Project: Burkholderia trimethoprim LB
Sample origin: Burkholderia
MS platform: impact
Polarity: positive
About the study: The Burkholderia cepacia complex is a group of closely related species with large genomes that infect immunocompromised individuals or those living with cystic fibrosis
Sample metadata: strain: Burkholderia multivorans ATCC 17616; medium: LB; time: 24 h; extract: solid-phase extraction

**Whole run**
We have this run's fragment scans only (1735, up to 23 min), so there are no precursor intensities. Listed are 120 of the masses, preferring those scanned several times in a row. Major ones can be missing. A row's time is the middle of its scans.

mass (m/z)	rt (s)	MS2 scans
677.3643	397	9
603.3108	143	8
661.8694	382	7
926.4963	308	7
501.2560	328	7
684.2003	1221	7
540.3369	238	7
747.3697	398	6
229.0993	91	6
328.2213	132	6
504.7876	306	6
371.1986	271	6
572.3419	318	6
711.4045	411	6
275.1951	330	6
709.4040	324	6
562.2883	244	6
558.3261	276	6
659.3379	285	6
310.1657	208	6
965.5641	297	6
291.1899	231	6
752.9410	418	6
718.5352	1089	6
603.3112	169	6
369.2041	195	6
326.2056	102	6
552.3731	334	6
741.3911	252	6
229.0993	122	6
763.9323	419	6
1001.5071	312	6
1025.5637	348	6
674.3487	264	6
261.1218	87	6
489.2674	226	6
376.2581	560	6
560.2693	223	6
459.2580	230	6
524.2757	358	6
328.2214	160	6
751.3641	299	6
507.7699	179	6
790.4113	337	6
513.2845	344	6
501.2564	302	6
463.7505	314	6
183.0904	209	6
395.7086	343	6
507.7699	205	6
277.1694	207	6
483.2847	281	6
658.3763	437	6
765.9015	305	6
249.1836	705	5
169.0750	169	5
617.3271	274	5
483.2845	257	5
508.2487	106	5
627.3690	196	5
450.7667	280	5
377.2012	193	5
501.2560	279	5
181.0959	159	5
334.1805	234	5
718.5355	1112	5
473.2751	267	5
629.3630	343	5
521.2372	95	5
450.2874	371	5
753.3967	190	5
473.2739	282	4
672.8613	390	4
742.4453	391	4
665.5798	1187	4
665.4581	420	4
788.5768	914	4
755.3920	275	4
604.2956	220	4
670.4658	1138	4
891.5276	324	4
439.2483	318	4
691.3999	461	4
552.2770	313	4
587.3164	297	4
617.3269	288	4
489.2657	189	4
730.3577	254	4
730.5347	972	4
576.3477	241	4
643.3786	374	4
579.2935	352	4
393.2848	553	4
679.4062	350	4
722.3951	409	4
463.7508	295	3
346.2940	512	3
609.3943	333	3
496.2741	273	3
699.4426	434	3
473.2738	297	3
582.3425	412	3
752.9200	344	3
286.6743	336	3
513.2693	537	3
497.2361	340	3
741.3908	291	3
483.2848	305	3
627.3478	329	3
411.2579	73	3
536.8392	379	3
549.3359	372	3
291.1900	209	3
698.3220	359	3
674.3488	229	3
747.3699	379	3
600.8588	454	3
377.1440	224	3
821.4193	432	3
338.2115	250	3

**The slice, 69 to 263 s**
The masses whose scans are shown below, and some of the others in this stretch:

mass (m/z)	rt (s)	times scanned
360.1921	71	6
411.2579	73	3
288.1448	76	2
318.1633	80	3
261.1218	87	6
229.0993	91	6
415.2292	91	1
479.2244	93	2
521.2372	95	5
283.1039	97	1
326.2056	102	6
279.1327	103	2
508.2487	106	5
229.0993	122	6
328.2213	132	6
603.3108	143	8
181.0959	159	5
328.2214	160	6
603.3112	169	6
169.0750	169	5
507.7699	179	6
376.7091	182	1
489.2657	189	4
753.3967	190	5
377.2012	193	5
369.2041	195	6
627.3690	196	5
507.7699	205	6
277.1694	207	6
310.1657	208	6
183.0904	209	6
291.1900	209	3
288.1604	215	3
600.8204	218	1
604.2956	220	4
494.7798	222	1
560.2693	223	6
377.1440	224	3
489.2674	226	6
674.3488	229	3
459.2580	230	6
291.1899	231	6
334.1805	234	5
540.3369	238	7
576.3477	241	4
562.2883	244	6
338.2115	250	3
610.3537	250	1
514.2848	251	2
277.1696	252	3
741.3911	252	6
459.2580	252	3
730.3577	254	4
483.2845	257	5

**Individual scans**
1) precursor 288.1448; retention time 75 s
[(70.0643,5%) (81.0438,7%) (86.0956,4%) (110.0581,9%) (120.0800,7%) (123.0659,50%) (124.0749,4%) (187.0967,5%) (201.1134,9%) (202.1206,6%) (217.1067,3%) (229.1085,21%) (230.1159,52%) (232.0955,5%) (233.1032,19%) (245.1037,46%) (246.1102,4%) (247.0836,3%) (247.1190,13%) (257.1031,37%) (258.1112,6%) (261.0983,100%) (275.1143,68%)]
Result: Neutral losses: CH5N to 257.1031. Low-mass fragments fit 123.0659 C5H7N4+, 81.0438 C4H5N2+, 70.0643 C4H8N+.

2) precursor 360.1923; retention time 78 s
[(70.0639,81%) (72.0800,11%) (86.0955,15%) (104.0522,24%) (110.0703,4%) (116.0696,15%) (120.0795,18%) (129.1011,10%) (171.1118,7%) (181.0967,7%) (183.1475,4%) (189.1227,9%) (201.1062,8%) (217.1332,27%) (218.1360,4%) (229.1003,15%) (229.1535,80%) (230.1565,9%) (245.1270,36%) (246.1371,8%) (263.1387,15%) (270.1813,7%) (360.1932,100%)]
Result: Likely formula C16H29N3O4S ([M+H]+, ion C16H30N3O4S+). Confidence 0.77.
Possible structures for C16H29N3O4S [M+H]+ (probability):
  Met-Pro-Ile, CCC(C)C(NC(=O)C1CCCN1C(=O)C(N)CCSC)C(=O)O: 0.19
  Met-Pro-Leu, CSCCC(N)C(=O)N1CCCC1C(=O)NC(CC(C)C)C(=O)O: 0.08
  Met-Ile-Pro, CCC(C)C(NC(=O)C(N)CCSC)C(=O)N1CCCC1C(=O)O: 0.07
  Met-Leu-Pro, CSCCC(N)C(=O)NC(CC(C)C)C(=O)N1CCCC1C(=O)O: 0.03
  not listed: 0.63
Peaks:
  70.0639 = C4H8N+
  72.0800 = C4H10N+
  86.0955 = C5H12N+
  104.0522 = C4H10NS+
  110.0703 = C5H8N3+
  116.0696 = C5H10NO2+
  129.1011 = C6H13N2O+
  171.1118 = C8H15N2O2+
  181.0967 = C9H13N2O2+
  189.1227 = C8H17N2O3+
  217.1332 = C13H17N2O+
  229.1003 = C10H17N2O2S+
  245.1270 = C14H17N2O2+
  263.1387 = C14H19N2O3+
  360.1932 = precursor

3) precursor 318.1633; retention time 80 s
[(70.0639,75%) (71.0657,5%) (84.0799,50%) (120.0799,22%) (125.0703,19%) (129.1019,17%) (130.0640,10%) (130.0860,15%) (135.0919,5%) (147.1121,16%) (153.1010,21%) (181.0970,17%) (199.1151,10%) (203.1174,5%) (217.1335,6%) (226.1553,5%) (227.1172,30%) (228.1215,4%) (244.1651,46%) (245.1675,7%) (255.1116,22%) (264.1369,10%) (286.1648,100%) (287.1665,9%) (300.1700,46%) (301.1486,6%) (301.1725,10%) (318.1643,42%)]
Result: Low-mass fragments fit 147.1121 C6H15N2O2+, 130.0860 C6H12NO2+, 130.0640 C9H8N+, 129.1019 C6H13N2O+, 125.0703 C6H9N2O+, 84.0799 C5H10N+. Often a marker: 84.0799 (lysine or pipecolate immonium); isomers are possible.

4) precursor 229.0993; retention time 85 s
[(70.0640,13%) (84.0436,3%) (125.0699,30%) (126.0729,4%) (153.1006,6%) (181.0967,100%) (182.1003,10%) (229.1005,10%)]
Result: [M+H]+ of C10H16N2O2S; a weak lead is cyclo(methionylpropyl), CSCCC1NC(=O)C2CCCN2C1=O or something close to it. Confidence 0.60.
Peaks:
  70.0640 = C4H8N+
  125.0699 = C6H9N2O+
  153.1006 = C8H13N2O+
  181.0967 = C9H13N2O2+
  229.1005 = precursor

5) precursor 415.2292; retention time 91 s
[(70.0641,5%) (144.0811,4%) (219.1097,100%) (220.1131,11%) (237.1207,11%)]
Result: Ion formula probably C20H32N4NaO4+. Confidence 0.80.
Peaks:
  70.0641 = C4H8N+
  219.1097 = C10H16N2NaO2+
  237.1207 = C10H18N2NaO3+

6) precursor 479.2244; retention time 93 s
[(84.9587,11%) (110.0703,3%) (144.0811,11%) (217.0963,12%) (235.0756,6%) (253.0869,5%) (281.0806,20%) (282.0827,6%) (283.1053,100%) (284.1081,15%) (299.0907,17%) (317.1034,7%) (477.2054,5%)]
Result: Likely formula C24H32N4O5 ([M+Na]+, ion C24H32N4NaO5+). Another ion of the same compound would help confirm this. Confidence 0.82.
Peaks:
  217.0963 = C12H13N2O2+
  281.0806 = C17H13O4+
  283.1053 = C16H15N2O3+
  299.0907 = C17H15O5+

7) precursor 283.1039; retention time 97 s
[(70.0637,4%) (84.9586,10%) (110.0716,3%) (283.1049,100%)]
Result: Ion formula probably C14H16N2NaO3+. A better scan would help confirm this.

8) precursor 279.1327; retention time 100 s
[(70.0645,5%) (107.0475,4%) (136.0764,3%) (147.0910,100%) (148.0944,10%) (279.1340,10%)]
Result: Likely alpha-ribazole, Cc1cc2ncn(C3OC(CO)C(O)C3O)c2cc1C (C14H18N2O4, [M+H]+). Confidence 0.81.
Possible structures for C14H18N2O4 [M+H]+ (probability):
  alpha-ribazole, Cc1cc2ncn(C3OC(CO)C(O)C3O)c2cc1C: 0.81
  not listed: 0.19
Peaks:
  70.0645 = C4H8N+
  147.0910 = C9H11N2+ (*n1cnc2cc(C)c(C)cc21)
  279.1340 = precursor

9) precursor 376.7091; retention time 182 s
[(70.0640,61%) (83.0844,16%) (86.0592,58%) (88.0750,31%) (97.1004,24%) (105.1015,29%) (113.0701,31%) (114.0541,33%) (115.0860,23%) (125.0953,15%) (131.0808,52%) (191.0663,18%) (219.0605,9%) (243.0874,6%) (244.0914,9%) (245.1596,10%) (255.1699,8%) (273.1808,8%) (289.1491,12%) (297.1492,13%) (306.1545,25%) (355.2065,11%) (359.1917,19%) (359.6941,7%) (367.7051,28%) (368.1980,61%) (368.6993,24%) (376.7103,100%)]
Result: Low-mass fragments fit 131.0808 C5H11N2O2+, 125.0953 C8H13O+, 115.0860 C5H11N2O+, 114.0541 C5H8NO2+, 113.0701 C5H9N2O+, 105.1015 C4H13N2O+, 97.1004 C7H13+, 88.0750 C4H10NO+, 86.0592 C4H8NO+, 83.0844 C6H11+.

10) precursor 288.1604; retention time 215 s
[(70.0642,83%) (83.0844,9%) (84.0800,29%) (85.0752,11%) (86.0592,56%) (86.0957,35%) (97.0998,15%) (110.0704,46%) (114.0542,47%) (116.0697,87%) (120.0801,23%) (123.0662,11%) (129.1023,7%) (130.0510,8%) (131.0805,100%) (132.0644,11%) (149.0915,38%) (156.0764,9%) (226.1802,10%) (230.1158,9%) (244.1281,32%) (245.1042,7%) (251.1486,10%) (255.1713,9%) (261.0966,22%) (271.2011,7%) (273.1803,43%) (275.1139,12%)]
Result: Low-mass fragments fit 132.0644 C5H10NO3+, 129.1023 C6H13N2O+, 116.0697 C5H10NO2+, 114.0542 C5H8NO2+, 86.0957 C5H12N+, 86.0592 C4H8NO+, 85.0752 C4H9N2+, 84.0800 C5H10N+, 83.0844 C6H11+, 70.0642 C4H8N+. Often a marker: 86.0957 (leucine or isoleucine immonium), 84.0800 (lysine or pipecolate immonium), 70.0642 (proline immonium); isomers are possible.

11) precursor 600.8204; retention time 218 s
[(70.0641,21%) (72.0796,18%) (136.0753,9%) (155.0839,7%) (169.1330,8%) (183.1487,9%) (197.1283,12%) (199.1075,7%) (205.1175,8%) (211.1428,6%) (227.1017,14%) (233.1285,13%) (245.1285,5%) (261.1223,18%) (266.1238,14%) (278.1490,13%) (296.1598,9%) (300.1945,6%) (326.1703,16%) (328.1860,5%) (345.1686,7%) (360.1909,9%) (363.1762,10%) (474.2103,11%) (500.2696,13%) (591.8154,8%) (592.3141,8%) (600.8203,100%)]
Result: Low-mass fragments fit 169.1330 C9H17N2O+, 136.0753 C8H10NO+, 70.0641 C4H8N+. Often a marker: 136.0753 (tyrosine immonium), 70.0641 (proline immonium); isomers are possible.

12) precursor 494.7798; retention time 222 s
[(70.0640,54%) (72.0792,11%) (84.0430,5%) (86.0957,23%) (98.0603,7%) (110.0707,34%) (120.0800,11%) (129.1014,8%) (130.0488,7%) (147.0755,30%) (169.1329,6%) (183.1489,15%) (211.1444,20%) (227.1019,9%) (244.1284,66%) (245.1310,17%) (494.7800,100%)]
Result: Low-mass fragments fit 169.1329 C9H17N2O+, 147.0755 C5H11N2O3+, 130.0488 C5H8NO3+, 129.1014 C6H13N2O+, 110.0707 C5H8N3+, 86.0957 C5H12N+. Often a marker: 110.0707 (histidine immonium), 86.0957 (leucine or isoleucine immonium); isomers are possible.

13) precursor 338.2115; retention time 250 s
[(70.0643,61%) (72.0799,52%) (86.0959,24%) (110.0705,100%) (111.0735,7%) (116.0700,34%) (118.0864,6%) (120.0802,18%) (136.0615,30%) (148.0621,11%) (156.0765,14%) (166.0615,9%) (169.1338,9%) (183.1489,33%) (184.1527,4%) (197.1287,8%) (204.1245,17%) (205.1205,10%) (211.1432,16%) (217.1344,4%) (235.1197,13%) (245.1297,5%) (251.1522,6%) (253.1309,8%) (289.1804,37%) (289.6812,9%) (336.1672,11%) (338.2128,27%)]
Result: Low-mass fragments fit 116.0700 C5H10NO2+, 110.0705 C5H8N3+, 86.0959 C5H12N+, 72.0799 C4H10N+, 70.0643 C4H8N+. Often a marker: 110.0705 (histidine immonium), 86.0959 (leucine or isoleucine immonium), 70.0643 (proline immonium); isomers are possible.

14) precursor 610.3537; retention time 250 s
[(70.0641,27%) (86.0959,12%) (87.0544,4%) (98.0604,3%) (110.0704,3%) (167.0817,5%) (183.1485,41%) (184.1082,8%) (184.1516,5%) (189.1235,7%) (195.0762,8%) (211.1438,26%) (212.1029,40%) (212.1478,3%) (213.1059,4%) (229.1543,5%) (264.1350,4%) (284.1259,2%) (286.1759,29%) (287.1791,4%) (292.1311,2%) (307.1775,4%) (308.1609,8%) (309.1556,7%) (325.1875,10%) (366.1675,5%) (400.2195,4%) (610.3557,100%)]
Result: [M+H]+ of C28H47N7O8; a weak lead is CCC(C)C(N)C(=O)N1CCCC1C(=O)NC(CC(N)=O)C(=O)N1CCCC1C(=O)NC(C(=O)NCC(=O)O)C(C)CC or something close to it. Confidence 0.52.
Peaks:
  70.0641 = C4H8N+
  86.0959 = C5H12N+
  87.0544 = C3H7N2O+
  98.0604 = C5H8NO+
  110.0704 = C5H8N3+
  195.0762 = C9H11N2O3+
  284.1259 = C17H18NO3+
  292.1311 = C19H18NO2+
  308.1609 = C16H18N7+
  610.3557 = precursor

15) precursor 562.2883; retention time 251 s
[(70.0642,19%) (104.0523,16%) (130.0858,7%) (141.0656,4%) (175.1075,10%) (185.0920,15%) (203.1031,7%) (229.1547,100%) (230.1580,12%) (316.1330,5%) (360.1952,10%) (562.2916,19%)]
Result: Likely formula C24H43N5O8S ([M+H]+, ion C24H44N5O8S+).

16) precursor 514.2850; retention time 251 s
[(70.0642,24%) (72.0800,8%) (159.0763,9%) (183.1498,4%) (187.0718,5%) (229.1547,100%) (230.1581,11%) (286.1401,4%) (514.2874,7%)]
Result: Likely formula C23H39N5O8 ([M+H]+, ion C23H40N5O8+).

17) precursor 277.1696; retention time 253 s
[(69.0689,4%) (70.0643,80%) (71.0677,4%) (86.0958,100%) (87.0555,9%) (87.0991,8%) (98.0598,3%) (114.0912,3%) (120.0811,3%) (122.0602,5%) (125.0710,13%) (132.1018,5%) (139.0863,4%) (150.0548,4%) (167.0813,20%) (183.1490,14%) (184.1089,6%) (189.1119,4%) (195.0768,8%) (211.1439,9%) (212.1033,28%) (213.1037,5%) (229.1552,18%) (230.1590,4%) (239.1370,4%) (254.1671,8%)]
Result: Low-mass fragments fit 87.0555 C3H7N2O+, 86.0958 C5H12N+, 70.0643 C4H8N+. Often a marker: 86.0958 (leucine or isoleucine immonium), 70.0643 (proline immonium); isomers are possible. Ranked ion formulas (unconfirmed): C19H21N2+, score 0.15.

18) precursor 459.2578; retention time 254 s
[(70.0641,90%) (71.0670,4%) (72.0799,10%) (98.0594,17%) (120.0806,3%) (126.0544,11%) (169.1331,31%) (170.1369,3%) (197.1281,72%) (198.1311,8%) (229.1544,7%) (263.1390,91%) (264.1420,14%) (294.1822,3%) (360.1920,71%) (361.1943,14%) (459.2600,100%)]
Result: Likely formula C24H34N4O5 ([M+H]+, ion C24H35N4O5+). Confidence 1.00.
Possible structures for C24H34N4O5 [M+H]+ (probability):
  CC(C)C(N)C(=O)N1CCCC1C(=O)N1CCCC1C(=O)NC(Cc1ccccc1)C(=O)O (in silico): 0.22
  not listed: 0.78
Peaks:
  70.0641 = C4H8N+
  72.0799 = C4H10N+
  98.0594 = C5H8NO+
  126.0544 = C6H8NO2+
  169.1331 = C9H17N2O+
  197.1281 = C10H17N2O2+
  459.2600 = precursor

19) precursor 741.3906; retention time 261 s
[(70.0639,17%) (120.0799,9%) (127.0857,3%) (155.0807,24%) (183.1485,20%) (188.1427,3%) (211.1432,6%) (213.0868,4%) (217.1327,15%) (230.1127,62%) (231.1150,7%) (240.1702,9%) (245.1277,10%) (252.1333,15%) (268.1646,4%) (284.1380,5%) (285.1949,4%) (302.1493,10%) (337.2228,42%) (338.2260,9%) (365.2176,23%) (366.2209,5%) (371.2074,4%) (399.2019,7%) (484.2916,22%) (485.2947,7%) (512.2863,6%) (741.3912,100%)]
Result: Likely formula C36H52N8O9 ([M+H]+, ion C36H53N8O9+). Confidence 0.88.
Possible structures for C36H52N8O9 [M+H]+ (probability):
  CCC(C)C(NC(=O)C1CCCN1C(=O)CNC(=O)C1CCCN1C(=O)C(N)Cc1ccccc1)C(=O)N1CCCC1C(=O)NC(CC(N)=O)C(=O)O: 0.47
  not listed: 0.53
Peaks:
  70.0639 = C4H8N+
  127.0857 = C6H11N2O+
  155.0807 = C7H11N2O2+
  188.1427 = C13H18N+
  217.1327 = C13H17N2O+
  230.1127 = C9H16N3O4+
  240.1702 = C12H22N3O2+
  245.1277 = C14H17N2O2+
  252.1333 = C12H18N3O3+
  268.1646 = C13H22N3O3+
  284.1380 = C16H18N3O2+
  285.1949 = C18H25N2O+
  302.1493 = C16H20N3O3+
  741.3912 = precursor

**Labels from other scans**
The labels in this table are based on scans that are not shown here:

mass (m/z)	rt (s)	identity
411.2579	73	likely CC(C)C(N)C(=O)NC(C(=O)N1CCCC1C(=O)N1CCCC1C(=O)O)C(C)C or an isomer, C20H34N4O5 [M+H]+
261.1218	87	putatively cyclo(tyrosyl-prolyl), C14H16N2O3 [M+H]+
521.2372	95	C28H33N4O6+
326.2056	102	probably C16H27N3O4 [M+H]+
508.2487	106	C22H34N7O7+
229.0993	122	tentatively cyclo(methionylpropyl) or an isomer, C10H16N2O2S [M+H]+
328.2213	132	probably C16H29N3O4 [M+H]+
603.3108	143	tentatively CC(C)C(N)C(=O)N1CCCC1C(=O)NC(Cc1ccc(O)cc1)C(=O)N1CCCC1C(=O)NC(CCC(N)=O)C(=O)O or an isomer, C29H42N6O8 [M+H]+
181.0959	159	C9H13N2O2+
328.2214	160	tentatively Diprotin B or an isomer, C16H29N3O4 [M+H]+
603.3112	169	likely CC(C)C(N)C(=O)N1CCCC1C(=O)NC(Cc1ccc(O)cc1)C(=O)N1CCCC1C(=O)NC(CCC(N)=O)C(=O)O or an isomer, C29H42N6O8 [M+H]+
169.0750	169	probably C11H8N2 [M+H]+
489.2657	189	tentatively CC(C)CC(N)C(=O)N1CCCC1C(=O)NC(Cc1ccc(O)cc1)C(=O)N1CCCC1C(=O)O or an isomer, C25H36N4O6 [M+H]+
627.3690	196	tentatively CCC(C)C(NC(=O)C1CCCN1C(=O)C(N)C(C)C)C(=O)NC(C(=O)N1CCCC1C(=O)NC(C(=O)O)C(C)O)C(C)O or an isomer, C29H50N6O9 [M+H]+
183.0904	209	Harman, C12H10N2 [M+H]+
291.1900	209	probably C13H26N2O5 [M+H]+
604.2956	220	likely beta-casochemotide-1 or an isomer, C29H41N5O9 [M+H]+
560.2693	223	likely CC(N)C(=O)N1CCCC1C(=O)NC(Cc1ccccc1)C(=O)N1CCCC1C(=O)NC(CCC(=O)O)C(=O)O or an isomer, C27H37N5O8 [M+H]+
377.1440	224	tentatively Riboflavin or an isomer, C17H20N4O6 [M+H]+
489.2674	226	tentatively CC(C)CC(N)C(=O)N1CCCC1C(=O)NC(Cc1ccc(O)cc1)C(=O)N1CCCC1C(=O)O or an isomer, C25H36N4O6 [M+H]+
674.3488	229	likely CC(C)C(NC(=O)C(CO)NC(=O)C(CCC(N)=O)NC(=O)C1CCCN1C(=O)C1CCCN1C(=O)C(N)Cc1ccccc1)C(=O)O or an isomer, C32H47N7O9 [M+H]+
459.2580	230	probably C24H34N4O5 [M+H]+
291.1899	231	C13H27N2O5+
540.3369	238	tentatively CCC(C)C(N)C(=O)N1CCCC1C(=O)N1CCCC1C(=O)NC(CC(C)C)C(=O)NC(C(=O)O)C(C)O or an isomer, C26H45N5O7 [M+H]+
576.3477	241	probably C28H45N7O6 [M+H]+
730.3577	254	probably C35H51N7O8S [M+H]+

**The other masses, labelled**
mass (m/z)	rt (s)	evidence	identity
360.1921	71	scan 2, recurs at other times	probably C16H29N3O4S [M+H]+ (perhaps background, or a peak's tail)
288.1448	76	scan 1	unassigned
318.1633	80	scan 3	unassigned
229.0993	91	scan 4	tentatively cyclo(methionylpropyl) or an isomer, C10H16N2O2S [M+H]+
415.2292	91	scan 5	tentatively C20H32N4NaO4+
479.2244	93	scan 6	probably C24H32N4O5 [M+Na]+
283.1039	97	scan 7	tentatively C14H16N2NaO3+
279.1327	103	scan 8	likely alpha-ribazole, C14H18N2O4 [M+H]+
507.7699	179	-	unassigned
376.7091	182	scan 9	unassigned
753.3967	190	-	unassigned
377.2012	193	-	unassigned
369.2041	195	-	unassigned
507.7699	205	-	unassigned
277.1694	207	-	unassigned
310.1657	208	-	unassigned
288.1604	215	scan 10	unassigned
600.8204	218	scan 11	unassigned
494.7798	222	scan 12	unassigned
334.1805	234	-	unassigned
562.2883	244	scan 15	probably C24H43N5O8S [M+H]+
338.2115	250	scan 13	unassigned
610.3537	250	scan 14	tentatively CCC(C)C(N)C(=O)N1CCCC1C(=O)NC(CC(N)=O)C(=O)N1CCCC1C(=O)NC(C(=O)NCC(=O)O)C(C)CC or an isomer, C28H47N7O8 [M+H]+
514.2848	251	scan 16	probably C23H39N5O8 [M+H]+
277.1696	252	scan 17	unassigned
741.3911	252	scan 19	probably C36H52N8O9 [M+H]+
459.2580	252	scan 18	probably C24H34N4O5 [M+H]+
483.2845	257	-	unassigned